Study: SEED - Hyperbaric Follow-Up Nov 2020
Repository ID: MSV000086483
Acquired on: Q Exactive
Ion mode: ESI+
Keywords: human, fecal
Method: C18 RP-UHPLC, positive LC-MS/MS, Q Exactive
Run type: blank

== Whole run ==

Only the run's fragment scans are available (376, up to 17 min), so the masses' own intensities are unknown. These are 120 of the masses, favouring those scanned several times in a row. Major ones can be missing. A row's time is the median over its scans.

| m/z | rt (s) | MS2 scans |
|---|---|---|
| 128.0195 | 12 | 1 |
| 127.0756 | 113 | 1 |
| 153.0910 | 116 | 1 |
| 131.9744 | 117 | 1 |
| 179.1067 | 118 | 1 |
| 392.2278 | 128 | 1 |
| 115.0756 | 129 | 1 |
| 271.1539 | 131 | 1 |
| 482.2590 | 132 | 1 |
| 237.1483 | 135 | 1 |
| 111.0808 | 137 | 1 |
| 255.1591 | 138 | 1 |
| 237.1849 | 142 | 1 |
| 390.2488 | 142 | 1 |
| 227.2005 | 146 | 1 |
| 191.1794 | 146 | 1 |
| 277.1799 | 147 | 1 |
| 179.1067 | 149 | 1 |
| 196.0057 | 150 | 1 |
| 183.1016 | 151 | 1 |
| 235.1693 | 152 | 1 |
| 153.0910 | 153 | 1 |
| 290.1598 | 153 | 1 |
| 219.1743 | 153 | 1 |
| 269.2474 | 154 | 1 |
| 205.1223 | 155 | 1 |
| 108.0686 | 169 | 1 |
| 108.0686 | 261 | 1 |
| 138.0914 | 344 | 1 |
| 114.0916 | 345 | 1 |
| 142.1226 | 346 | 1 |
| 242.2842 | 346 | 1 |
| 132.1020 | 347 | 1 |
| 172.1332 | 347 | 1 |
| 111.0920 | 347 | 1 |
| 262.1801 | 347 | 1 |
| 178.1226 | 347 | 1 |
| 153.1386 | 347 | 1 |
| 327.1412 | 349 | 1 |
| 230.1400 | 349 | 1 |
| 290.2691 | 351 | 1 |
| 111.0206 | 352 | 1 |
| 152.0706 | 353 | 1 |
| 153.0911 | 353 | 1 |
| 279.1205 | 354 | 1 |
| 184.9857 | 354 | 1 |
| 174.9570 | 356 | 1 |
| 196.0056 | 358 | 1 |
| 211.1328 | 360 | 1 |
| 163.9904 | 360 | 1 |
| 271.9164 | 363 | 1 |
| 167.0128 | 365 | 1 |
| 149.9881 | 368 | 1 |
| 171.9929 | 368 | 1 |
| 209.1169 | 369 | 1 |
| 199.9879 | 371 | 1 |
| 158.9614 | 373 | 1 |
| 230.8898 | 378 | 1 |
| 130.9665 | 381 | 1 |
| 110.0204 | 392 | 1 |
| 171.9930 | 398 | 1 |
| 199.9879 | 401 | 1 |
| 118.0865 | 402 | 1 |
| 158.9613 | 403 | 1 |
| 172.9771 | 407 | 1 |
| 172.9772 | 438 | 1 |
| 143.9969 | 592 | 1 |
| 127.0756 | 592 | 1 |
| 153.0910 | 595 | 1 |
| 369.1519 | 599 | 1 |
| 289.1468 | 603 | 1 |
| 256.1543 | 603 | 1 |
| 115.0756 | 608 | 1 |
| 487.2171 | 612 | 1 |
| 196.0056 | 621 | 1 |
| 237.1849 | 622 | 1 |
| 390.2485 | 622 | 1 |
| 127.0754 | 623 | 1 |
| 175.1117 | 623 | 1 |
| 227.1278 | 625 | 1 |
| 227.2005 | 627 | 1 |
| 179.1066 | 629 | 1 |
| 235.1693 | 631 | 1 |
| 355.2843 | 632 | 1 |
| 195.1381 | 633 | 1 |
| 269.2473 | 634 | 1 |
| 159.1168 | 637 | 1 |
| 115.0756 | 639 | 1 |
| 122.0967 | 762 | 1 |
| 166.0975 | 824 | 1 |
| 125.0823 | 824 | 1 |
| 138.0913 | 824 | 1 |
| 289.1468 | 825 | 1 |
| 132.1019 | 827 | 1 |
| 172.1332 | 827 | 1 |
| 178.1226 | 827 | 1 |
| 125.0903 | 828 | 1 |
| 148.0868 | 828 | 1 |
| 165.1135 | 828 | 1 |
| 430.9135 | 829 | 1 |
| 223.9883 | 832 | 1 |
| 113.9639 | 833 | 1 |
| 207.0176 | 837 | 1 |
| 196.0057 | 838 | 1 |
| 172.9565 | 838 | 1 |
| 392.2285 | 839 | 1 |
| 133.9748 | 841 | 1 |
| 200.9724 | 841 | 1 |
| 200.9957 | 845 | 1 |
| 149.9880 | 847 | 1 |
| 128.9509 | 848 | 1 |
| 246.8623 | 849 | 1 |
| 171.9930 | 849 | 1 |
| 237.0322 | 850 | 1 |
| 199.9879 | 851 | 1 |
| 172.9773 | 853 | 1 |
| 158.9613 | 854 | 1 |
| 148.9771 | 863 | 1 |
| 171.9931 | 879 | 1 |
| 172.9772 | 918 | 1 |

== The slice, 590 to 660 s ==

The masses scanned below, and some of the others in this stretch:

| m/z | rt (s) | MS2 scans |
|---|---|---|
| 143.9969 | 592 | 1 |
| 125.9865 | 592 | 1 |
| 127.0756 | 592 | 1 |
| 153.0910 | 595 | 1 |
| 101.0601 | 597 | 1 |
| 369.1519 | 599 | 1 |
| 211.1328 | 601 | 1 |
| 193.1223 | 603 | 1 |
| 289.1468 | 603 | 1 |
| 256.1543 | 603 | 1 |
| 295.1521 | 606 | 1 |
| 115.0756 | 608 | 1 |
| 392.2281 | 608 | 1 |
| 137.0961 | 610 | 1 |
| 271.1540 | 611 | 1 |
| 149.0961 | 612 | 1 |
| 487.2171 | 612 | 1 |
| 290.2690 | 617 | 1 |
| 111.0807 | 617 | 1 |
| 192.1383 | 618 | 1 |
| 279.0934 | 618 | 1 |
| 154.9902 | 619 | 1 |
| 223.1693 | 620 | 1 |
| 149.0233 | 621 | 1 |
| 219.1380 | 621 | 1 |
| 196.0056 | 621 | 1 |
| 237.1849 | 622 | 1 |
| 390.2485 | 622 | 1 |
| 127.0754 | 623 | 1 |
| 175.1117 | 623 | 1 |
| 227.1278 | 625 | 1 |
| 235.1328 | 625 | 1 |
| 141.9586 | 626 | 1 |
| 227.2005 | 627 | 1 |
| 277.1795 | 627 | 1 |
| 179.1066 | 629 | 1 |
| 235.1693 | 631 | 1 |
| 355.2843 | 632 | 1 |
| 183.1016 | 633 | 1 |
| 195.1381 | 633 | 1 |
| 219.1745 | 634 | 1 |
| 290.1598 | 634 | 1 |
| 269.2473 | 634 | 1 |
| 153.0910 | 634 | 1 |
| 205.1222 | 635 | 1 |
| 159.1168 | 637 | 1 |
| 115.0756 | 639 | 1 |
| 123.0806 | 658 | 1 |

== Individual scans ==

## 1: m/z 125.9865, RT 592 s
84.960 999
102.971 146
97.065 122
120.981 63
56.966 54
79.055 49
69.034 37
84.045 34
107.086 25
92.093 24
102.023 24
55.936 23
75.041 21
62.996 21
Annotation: Likely calcium adduct ion: CaC3H4NO2+.

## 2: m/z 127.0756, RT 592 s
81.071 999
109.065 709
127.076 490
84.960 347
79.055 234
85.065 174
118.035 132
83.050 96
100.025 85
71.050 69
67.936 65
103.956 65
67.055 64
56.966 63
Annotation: Ion C7H11O2+, likely [M+H]+ of C7H10O2; structure open.
Assigned peaks: 127.076: C7H11O2+ precursor; 109.065: C7H9O+; 85.065: C5H9O+; 83.050: C5H7O+; 81.071: C6H9+; 79.055: C6H7+; 71.050: C4H7O+; 67.055: C5H7+

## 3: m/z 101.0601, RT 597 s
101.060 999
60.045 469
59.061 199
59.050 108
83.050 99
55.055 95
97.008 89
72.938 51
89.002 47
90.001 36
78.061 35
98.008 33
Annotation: Best ion formula, uncertain: C5H9O2+. This spectrum alone may not be enough to confirm it.

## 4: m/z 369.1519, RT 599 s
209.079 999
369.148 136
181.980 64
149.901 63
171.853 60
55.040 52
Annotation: Ion formula C16H26NaO8+; adduct and structure open.
Assigned peaks: 209.079: C9H14NaO4+

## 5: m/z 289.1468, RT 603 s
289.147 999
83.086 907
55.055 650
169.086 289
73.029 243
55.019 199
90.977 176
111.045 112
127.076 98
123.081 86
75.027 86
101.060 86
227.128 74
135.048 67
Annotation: Best ion formula, uncertain: C14H25O4S+.
Ranked candidates for C14H25O4S [M]+: C=CC(=O)OCCCCCCOC(=O)CC[S+](C)C (in silico) 12%; none of these 88%
Assigned peaks: 289.147: C14H25O4S+ precursor; 227.128: C12H19O4+; 169.086: C9H13O3+; 135.048: C5H11O2S+; 127.076: C7H11O2+; 123.081: C8H11O+; 111.045: C6H7O2+; 101.060: C5H9O2+; 83.086: C6H11+; 75.027: C3H7S+; 73.029: C3H5O2+; 55.055: C4H7+; 55.019: C3H3O+

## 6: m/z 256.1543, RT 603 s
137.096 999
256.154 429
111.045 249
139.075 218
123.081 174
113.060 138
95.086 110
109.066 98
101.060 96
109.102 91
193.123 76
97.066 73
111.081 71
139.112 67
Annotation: Ion formula C13H22NO4+; adduct and structure open.
Assigned peaks: 256.154: C13H22NO4+ precursor; 193.123: C12H17O2+; 139.112: C9H15O+; 139.075: C8H11O2+; 137.096: C9H13O+; 123.081: C8H11O+; 113.060: C6H9O2+; 111.081: C7H11O+; 111.045: C6H7O2+; 109.102: C8H13+; 109.066: C7H9O+; 101.060: C5H9O2+; 97.066: C6H9O+; 95.086: C7H11+

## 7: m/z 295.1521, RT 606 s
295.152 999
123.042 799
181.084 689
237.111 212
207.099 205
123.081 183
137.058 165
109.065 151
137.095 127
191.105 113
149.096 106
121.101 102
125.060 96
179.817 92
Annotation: Best ion formula, uncertain: C14H24NaO5+.
Assigned peaks: 295.152: C14H24NaO5+ precursor; 237.111: C11H18NaO4+; 207.099: C10H16NaO3+; 191.105: C10H16NaO2+; 181.084: C8H14NaO3+; 149.096: C10H13O+; 137.058: C6H10NaO2+; 125.060: C7H9O2+; 123.081: C8H11O+; 123.042: C5H8NaO2+; 121.101: C9H13+; 109.065: C7H9O+

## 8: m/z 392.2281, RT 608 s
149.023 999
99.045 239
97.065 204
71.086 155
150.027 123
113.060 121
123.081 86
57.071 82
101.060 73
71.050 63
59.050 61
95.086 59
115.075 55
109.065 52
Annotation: Best ion formula, uncertain: C18H34NO8+.
Assigned peaks: 149.023: C8H5O3+; 123.081: C8H11O+; 115.075: C6H11O2+; 113.060: C6H9O2+; 109.065: C7H9O+; 101.060: C5H9O2+; 99.045: C5H7O2+; 97.065: C6H9O+; 95.086: C7H11+; 71.086: C5H11+; 71.050: C4H7O+; 59.050: C3H7O+; 57.071: C4H9+

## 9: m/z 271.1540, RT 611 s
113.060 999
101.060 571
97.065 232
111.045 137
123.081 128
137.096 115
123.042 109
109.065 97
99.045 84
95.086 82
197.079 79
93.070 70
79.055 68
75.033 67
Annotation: Best ion formula, uncertain: C14H23O5+.
Assigned peaks: 137.096: C9H13O+; 123.081: C8H11O+; 113.060: C6H9O2+; 111.045: C6H7O2+; 109.065: C7H9O+; 101.060: C5H9O2+; 99.045: C5H7O2+; 97.065: C6H9O+; 95.086: C7H11+; 93.070: C7H9+; 79.055: C6H7+

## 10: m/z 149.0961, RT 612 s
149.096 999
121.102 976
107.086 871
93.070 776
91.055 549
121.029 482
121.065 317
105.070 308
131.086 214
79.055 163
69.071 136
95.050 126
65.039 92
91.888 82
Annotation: Ion formula C10H13O+; adduct and structure open.
Assigned peaks: 149.096: C10H13O+ precursor; 131.086: C10H11+; 121.102: C9H13+; 121.065: C8H9O+; 107.086: C8H11+; 105.070: C8H9+; 95.050: C6H7O+; 93.070: C7H9+; 91.055: C7H7+; 79.055: C6H7+; 69.071: C5H9+; 65.039: C5H5+

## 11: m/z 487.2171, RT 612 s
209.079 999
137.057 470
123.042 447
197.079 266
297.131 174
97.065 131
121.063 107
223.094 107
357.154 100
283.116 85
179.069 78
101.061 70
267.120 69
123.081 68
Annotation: Fragments with one fitting formula: 123.081 C8H11O+, 97.065 C6H9O+. No confident formula. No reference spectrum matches.

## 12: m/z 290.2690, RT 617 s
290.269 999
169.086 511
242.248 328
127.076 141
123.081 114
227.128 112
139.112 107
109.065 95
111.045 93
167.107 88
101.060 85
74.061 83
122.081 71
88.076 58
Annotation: Ion C16H36NO3+, likely [M+H]+ of C16H35NO3; structure open.
Ranked candidates for C16H35NO3 [M+H]+: N,N-bis(2-hydroxyethyl)dodecan-1-amine oxide, CCCCCCCCCCCC[N+]([O-])(CCO)CCO 10%; none of these 90%
Assigned peaks: 290.269: C16H36NO3+ precursor; 242.248: C15H32NO+; 139.112: C9H15O+; 127.076: C7H11O2+; 123.081: C8H11O+; 122.081: C4H12NO3+; 109.065: C7H9O+; 101.060: C5H9O2+; 88.076: C4H10NO+; 74.061: C3H8NO+

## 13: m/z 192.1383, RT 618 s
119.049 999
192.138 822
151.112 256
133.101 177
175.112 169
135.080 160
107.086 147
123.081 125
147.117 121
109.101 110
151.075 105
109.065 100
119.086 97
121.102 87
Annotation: Ion formula C12H18NO+; adduct and structure open. Likely class: Benzene and substituted derivatives.
Assigned peaks: 192.138: C12H18NO+ precursor; 175.112: C12H15O+; 151.112: C10H15O+; 147.117: C11H15+; 135.080: C9H11O+; 133.101: C10H13+; 123.081: C8H11O+; 121.102: C9H13+; 119.086: C9H11+; 119.049: C8H7O+; 109.101: C8H13+; 109.065: C7H9O+; 107.086: C8H11+

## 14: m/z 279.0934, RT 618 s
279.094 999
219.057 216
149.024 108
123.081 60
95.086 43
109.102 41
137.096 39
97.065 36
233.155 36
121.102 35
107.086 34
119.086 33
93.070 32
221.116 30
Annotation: Best ion formula, uncertain: C18H16OP+. This spectrum alone may not be enough to confirm it.

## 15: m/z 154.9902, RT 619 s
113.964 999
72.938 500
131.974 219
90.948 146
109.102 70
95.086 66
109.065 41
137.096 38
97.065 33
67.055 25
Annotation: Likely inorganic or metal-containing ion.

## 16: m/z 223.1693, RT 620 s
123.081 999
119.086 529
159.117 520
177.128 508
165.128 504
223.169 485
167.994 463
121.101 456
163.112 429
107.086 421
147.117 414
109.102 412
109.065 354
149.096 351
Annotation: Ion formula C14H23O2+; adduct and structure open.
Assigned peaks: 223.169: C14H23O2+ precursor; 177.128: C12H17O+; 165.128: C11H17O+; 163.112: C11H15O+; 159.117: C12H15+; 149.096: C10H13O+; 147.117: C11H15+; 123.081: C8H11O+; 121.101: C9H13+; 119.086: C9H11+; 109.102: C8H13+; 109.065: C7H9O+; 107.086: C8H11+

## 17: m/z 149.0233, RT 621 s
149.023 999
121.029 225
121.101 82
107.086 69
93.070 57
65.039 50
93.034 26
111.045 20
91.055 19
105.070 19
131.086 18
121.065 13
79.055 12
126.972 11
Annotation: Ion formula C8H5O3+; adduct and structure open.
Assigned peaks: 149.023: C8H5O3+ precursor; 121.029: C7H5O2+; 93.034: C6H5O+; 65.039: C5H5+

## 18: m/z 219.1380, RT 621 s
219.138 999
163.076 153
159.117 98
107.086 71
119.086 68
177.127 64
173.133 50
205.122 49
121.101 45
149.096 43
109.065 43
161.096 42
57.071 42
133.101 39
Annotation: Ion formula C14H19O2+; adduct and structure open.
Assigned peaks: 219.138: C14H19O2+ precursor; 205.122: C13H17O2+; 177.127: C12H17O+; 173.133: C13H17+; 163.076: C10H11O2+; 161.096: C11H13O+; 159.117: C12H15+; 149.096: C10H13O+; 133.101: C10H13+; 121.101: C9H13+; 119.086: C9H11+; 109.065: C7H9O+; 107.086: C8H11+; 57.071: C4H9+

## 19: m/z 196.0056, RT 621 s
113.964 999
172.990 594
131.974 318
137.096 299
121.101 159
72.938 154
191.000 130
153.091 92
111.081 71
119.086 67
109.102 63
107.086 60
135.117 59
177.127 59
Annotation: Likely inorganic or metal-containing ion.

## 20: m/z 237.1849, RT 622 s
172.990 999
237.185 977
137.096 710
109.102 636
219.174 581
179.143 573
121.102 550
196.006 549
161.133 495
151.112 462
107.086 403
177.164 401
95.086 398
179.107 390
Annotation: Ion C15H25O2+, likely [M+H]+ of C15H24O2; structure open.
Assigned peaks: 237.185: C15H25O2+ precursor; 219.174: C15H23O+; 179.143: C12H19O+; 179.107: C11H15O2+; 177.164: C13H21+; 161.133: C12H17+; 151.112: C10H15O+; 137.096: C9H13O+; 121.102: C9H13+; 109.102: C8H13+; 107.086: C8H11+; 95.086: C7H11+

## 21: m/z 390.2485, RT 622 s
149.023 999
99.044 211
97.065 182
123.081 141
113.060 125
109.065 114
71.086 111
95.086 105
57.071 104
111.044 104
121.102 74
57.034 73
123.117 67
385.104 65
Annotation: Best ion formula, uncertain: C19H36NO7+.
Assigned peaks: 149.023: C8H5O3+; 123.117: C9H15+; 123.081: C8H11O+; 121.102: C9H13+; 113.060: C6H9O2+; 111.044: C6H7O2+; 109.065: C7H9O+; 99.044: C5H7O2+; 97.065: C6H9O+; 95.086: C7H11+; 71.086: C5H11+; 57.071: C4H9+; 57.034: C3H5O+

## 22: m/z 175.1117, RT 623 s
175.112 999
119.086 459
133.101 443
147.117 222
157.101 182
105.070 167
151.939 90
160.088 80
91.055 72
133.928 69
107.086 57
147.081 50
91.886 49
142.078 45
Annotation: Ion formula C12H15O+; adduct and structure open.
Assigned peaks: 175.112: C12H15O+ precursor; 160.088: C11H12O+•; 157.101: C12H13+; 147.117: C11H15+; 147.081: C10H11O+; 133.101: C10H13+; 119.086: C9H11+; 107.086: C8H11+; 105.070: C8H9+; 91.055: C7H7+

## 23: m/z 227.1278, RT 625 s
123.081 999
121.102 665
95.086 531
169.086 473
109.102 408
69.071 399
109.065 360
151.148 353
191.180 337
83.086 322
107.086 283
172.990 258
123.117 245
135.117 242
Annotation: Ion C12H19O4+, likely [M+H]+ of C12H18O4; structure open.
Assigned peaks: 169.086: C9H13O3+; 135.117: C10H15+; 123.117: C9H15+; 123.081: C8H11O+; 121.102: C9H13+; 109.102: C8H13+; 109.065: C7H9O+; 107.086: C8H11+; 95.086: C7H11+; 83.086: C6H11+; 69.071: C5H9+

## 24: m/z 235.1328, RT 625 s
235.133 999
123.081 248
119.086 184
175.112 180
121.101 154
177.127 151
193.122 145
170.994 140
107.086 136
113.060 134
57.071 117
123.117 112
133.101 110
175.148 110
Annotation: Ion formula C14H19O3+; adduct and structure open.
Assigned peaks: 235.133: C14H19O3+ precursor; 193.122: C12H17O2+; 177.127: C12H17O+; 175.112: C12H15O+; 133.101: C10H13+; 123.117: C9H15+; 123.081: C8H11O+; 121.101: C9H13+; 119.086: C9H11+; 113.060: C6H9O2+; 107.086: C8H11+; 57.071: C4H9+

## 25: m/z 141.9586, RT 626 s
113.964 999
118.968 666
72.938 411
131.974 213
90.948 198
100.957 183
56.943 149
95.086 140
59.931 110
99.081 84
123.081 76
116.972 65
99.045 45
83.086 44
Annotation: Likely inorganic or metal-containing ion.

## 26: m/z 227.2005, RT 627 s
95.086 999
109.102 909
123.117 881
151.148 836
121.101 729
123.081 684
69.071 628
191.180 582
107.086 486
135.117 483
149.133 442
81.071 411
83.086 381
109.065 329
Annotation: Ion C14H27O2+, likely [M+H]+ of C14H26O2; structure open.
Assigned peaks: 191.180: C14H23+; 151.148: C11H19+; 149.133: C11H17+; 123.117: C9H15+; 123.081: C8H11O+; 121.101: C9H13+; 109.102: C8H13+; 109.065: C7H9O+; 107.086: C8H11+; 95.086: C7H11+; 83.086: C6H11+; 81.071: C6H9+; 69.071: C5H9+

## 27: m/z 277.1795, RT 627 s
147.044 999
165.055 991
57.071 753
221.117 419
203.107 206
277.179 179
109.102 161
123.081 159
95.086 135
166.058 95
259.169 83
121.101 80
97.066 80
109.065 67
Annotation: [M+H]+ of C17H24O3; a weak lead is 3,5-Di-tert-butyl-4-hydroxycinnamic acid, (E)-, CC(C)(C)c1cc(C=CC(=O)O)cc(C(C)(C)C)c1O or something close to it. Likely class: Cinnamic acids and derivatives.
Ranked candidates for C17H24O3 [M+H]+: 3,5-Di-tert-butyl-4-hydroxycinnamic acid, (E)-, CC(C)(C)c1cc(C=CC(=O)O)cc(C(C)(C)C)c1O 44%; 6,8-ditert-butyl-2-hydroxy-2,3-dihydrochromen-4-one, CC(C)(C)c1cc2c(c(C(C)(C)C)c1)OC(O)CC2=O 4%; none of these 52%
Assigned peaks: 277.179: C17H25O3+ precursor; 221.117: C13H17O3+; 203.107: C13H15O2+; 165.055: C9H9O3+; 147.044: C9H7O2+; 123.081: C8H11O+; 121.101: C9H13+; 109.102: C8H13+; 109.065: C7H9O+; 97.066: C6H9O+; 95.086: C7H11+; 57.071: C4H9+

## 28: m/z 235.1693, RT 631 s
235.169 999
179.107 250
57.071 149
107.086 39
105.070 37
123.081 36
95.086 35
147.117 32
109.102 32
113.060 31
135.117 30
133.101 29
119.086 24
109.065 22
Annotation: Tentatively 3,5-Ditert-butyl-4-hydroxybenzaldehyde, CC(C)(C)c1cc(C=O)cc(C(C)(C)C)c1O (C15H22O2, [M+H]+). Likely class: Benzene and substituted derivatives.
Ranked candidates for C15H22O2 [M+H]+: 3,5-Ditert-butyl-4-hydroxybenzaldehyde, CC(C)(C)c1cc(C=O)cc(C(C)(C)C)c1O 57%; none of these 43%
Assigned peaks: 235.169: C15H23O2+ precursor; 179.107: C11H15O2+; 147.117: C11H15+; 135.117: C10H15+; 133.101: C10H13+; 123.081: C8H11O+; 119.086: C9H11+; 113.060: C6H9O2+; 109.102: C8H13+; 109.065: C7H9O+; 107.086: C8H11+; 105.070: C8H9+; 95.086: C7H11+; 57.071: C4H9+

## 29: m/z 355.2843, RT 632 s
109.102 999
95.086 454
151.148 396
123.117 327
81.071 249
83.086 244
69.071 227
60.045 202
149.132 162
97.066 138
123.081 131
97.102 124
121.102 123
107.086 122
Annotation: Ion C21H39O4+, likely [M+H]+ of C21H38O4; structure open.
Assigned peaks: 151.148: C11H19+; 149.132: C11H17+; 123.117: C9H15+; 123.081: C8H11O+; 121.102: C9H13+; 109.102: C8H13+; 107.086: C8H11+; 97.102: C7H13+; 97.066: C6H9O+; 95.086: C7H11+; 83.086: C6H11+; 81.071: C6H9+; 69.071: C5H9+

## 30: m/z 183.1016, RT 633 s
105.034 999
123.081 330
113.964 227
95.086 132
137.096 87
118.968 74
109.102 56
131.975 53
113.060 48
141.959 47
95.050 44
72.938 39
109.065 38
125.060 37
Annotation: Ion C10H15O3+, likely [M+H]+ of C10H14O3; structure open.
Assigned peaks: 137.096: C9H13O+; 123.081: C8H11O+; 113.060: C6H9O2+; 109.102: C8H13+; 105.034: C7H5O+; 95.086: C7H11+; 95.050: C6H7O+

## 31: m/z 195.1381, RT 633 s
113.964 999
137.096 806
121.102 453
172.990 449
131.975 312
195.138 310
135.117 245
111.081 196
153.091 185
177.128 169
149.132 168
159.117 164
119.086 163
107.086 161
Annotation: Ion C12H19O2+, likely [M+H]+ of C12H18O2; structure open.
Assigned peaks: 195.138: C12H19O2+ precursor; 177.128: C12H17O+; 159.117: C12H15+; 153.091: C9H13O2+; 149.132: C11H17+; 137.096: C9H13O+; 135.117: C10H15+; 121.102: C9H13+; 119.086: C9H11+; 111.081: C7H11O+; 107.086: C8H11+

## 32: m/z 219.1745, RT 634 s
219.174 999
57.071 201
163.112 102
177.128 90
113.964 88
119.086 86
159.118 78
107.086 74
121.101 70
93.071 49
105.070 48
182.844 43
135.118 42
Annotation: Ion formula C15H23O+; adduct and structure open.
Assigned peaks: 219.174: C15H23O+ precursor; 177.128: C12H17O+; 163.112: C11H15O+; 159.118: C12H15+; 135.118: C10H15+; 121.101: C9H13+; 119.086: C9H11+; 107.086: C8H11+; 105.070: C8H9+; 93.071: C7H9+; 57.071: C4H9+

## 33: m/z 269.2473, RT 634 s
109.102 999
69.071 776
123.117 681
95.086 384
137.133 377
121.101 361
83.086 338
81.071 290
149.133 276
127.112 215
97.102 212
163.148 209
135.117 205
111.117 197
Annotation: Ion C17H33O2+, likely [M+H]+ of C17H32O2; structure open.
Ranked candidates for C17H32O2 [M+H]+: CC(O)CC1C(C)(O)CCC2C(C)(C)CCCC21C 16%; none of these 84%
Assigned peaks: 137.133: C10H17+; 135.117: C10H15+; 127.112: C8H15O+; 123.117: C9H15+; 121.101: C9H13+; 111.117: C8H15+; 109.102: C8H13+; 97.102: C7H13+; 95.086: C7H11+; 83.086: C6H11+; 81.071: C6H9+; 69.071: C5H9+

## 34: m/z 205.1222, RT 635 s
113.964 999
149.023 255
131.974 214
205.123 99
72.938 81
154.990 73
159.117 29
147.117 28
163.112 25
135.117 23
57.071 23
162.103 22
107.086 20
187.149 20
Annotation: Likely inorganic or metal-containing ion.

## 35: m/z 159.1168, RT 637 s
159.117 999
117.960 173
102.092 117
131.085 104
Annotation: Best ion formula, uncertain: C12H15+. May be an in-source fragment.

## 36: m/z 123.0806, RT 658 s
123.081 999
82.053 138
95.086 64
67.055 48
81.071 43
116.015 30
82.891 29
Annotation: Best ion formula, uncertain: C8H11O+. This spectrum alone may not be enough to confirm it.

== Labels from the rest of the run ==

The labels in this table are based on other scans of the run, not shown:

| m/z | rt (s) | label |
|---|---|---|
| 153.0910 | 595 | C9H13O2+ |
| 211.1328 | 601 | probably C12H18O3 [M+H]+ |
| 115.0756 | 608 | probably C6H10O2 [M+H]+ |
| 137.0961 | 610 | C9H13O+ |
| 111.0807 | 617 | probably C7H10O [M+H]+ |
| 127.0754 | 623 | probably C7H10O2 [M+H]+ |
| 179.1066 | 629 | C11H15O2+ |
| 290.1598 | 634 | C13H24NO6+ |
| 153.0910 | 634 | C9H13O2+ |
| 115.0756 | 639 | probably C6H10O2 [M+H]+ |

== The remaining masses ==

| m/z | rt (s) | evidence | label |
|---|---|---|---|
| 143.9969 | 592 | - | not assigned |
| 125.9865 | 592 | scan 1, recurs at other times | probably a calcium adduct ion (perhaps background, or a peak's tail) |
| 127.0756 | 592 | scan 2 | probably C7H10O2 [M+H]+ |
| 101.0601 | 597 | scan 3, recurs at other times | tentatively C5H9O2+ (perhaps background, or a peak's tail) |
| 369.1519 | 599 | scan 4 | C16H26NaO8+ |
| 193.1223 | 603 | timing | probably [M+H-H2O]+ of the molecule that gives 211.1328 (C12H18O3) |
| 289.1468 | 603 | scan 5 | tentatively C14H25O4S+ |
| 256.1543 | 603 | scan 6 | C13H22NO4+ |
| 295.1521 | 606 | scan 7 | tentatively C14H24NaO5+ |
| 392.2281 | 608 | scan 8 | tentatively C18H34NO8+ |
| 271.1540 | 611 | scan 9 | tentatively C14H23O5+ |
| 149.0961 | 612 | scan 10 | C10H13O+ |
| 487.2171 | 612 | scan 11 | not assigned |
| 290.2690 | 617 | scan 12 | probably C16H35NO3 [M+H]+ |
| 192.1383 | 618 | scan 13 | C12H18NO+ |
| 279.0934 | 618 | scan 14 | tentatively C18H16OP+ |
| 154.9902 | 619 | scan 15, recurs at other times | probably an inorganic or metal-containing ion (perhaps background, or a peak's tail) |
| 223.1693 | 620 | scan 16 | C14H23O2+ |
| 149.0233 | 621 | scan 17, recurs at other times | C8H5O3+ (perhaps background, or a peak's tail) |
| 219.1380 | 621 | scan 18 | C14H19O2+ |
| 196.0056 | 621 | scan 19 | probably an inorganic or metal-containing ion |
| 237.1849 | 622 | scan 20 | probably C15H24O2 [M+H]+ |
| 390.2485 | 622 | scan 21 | tentatively C19H36NO7+ |
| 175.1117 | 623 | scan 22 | C12H15O+ |
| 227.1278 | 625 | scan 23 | probably C12H18O4 [M+H]+ |
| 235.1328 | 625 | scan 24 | C14H19O3+ |
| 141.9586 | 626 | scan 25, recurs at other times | probably an inorganic or metal-containing ion (perhaps background, or a peak's tail) |
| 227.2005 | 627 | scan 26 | probably C14H26O2 [M+H]+ |
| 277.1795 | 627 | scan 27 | tentatively 3,5-Di-tert-butyl-4-hydroxycinnamic acid, (E)- or an isomer, C17H24O3 [M+H]+, usually a lab contaminant |
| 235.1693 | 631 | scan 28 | tentatively 3,5-Ditert-butyl-4-hydroxybenzaldehyde, C15H22O2 [M+H]+, usually a lab contaminant |
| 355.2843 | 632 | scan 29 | probably C21H38O4 [M+H]+ |
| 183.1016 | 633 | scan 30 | probably C10H14O3 [M+H]+ |
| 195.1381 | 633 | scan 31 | probably C12H18O2 [M+H]+ |
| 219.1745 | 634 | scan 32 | C15H23O+ |
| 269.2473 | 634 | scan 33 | probably C17H32O2 [M+H]+ |
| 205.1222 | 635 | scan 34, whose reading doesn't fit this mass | not assigned |
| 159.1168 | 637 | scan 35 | tentatively C12H15+ |
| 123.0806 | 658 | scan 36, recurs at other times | tentatively C8H11O+ (perhaps background, or a peak's tail) |

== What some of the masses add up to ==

- At 601 s, 2 masses probably come from one molecule, C12H18O3: 211.1328 [M+H]+ and 193.1223 [M+H-H2O]+.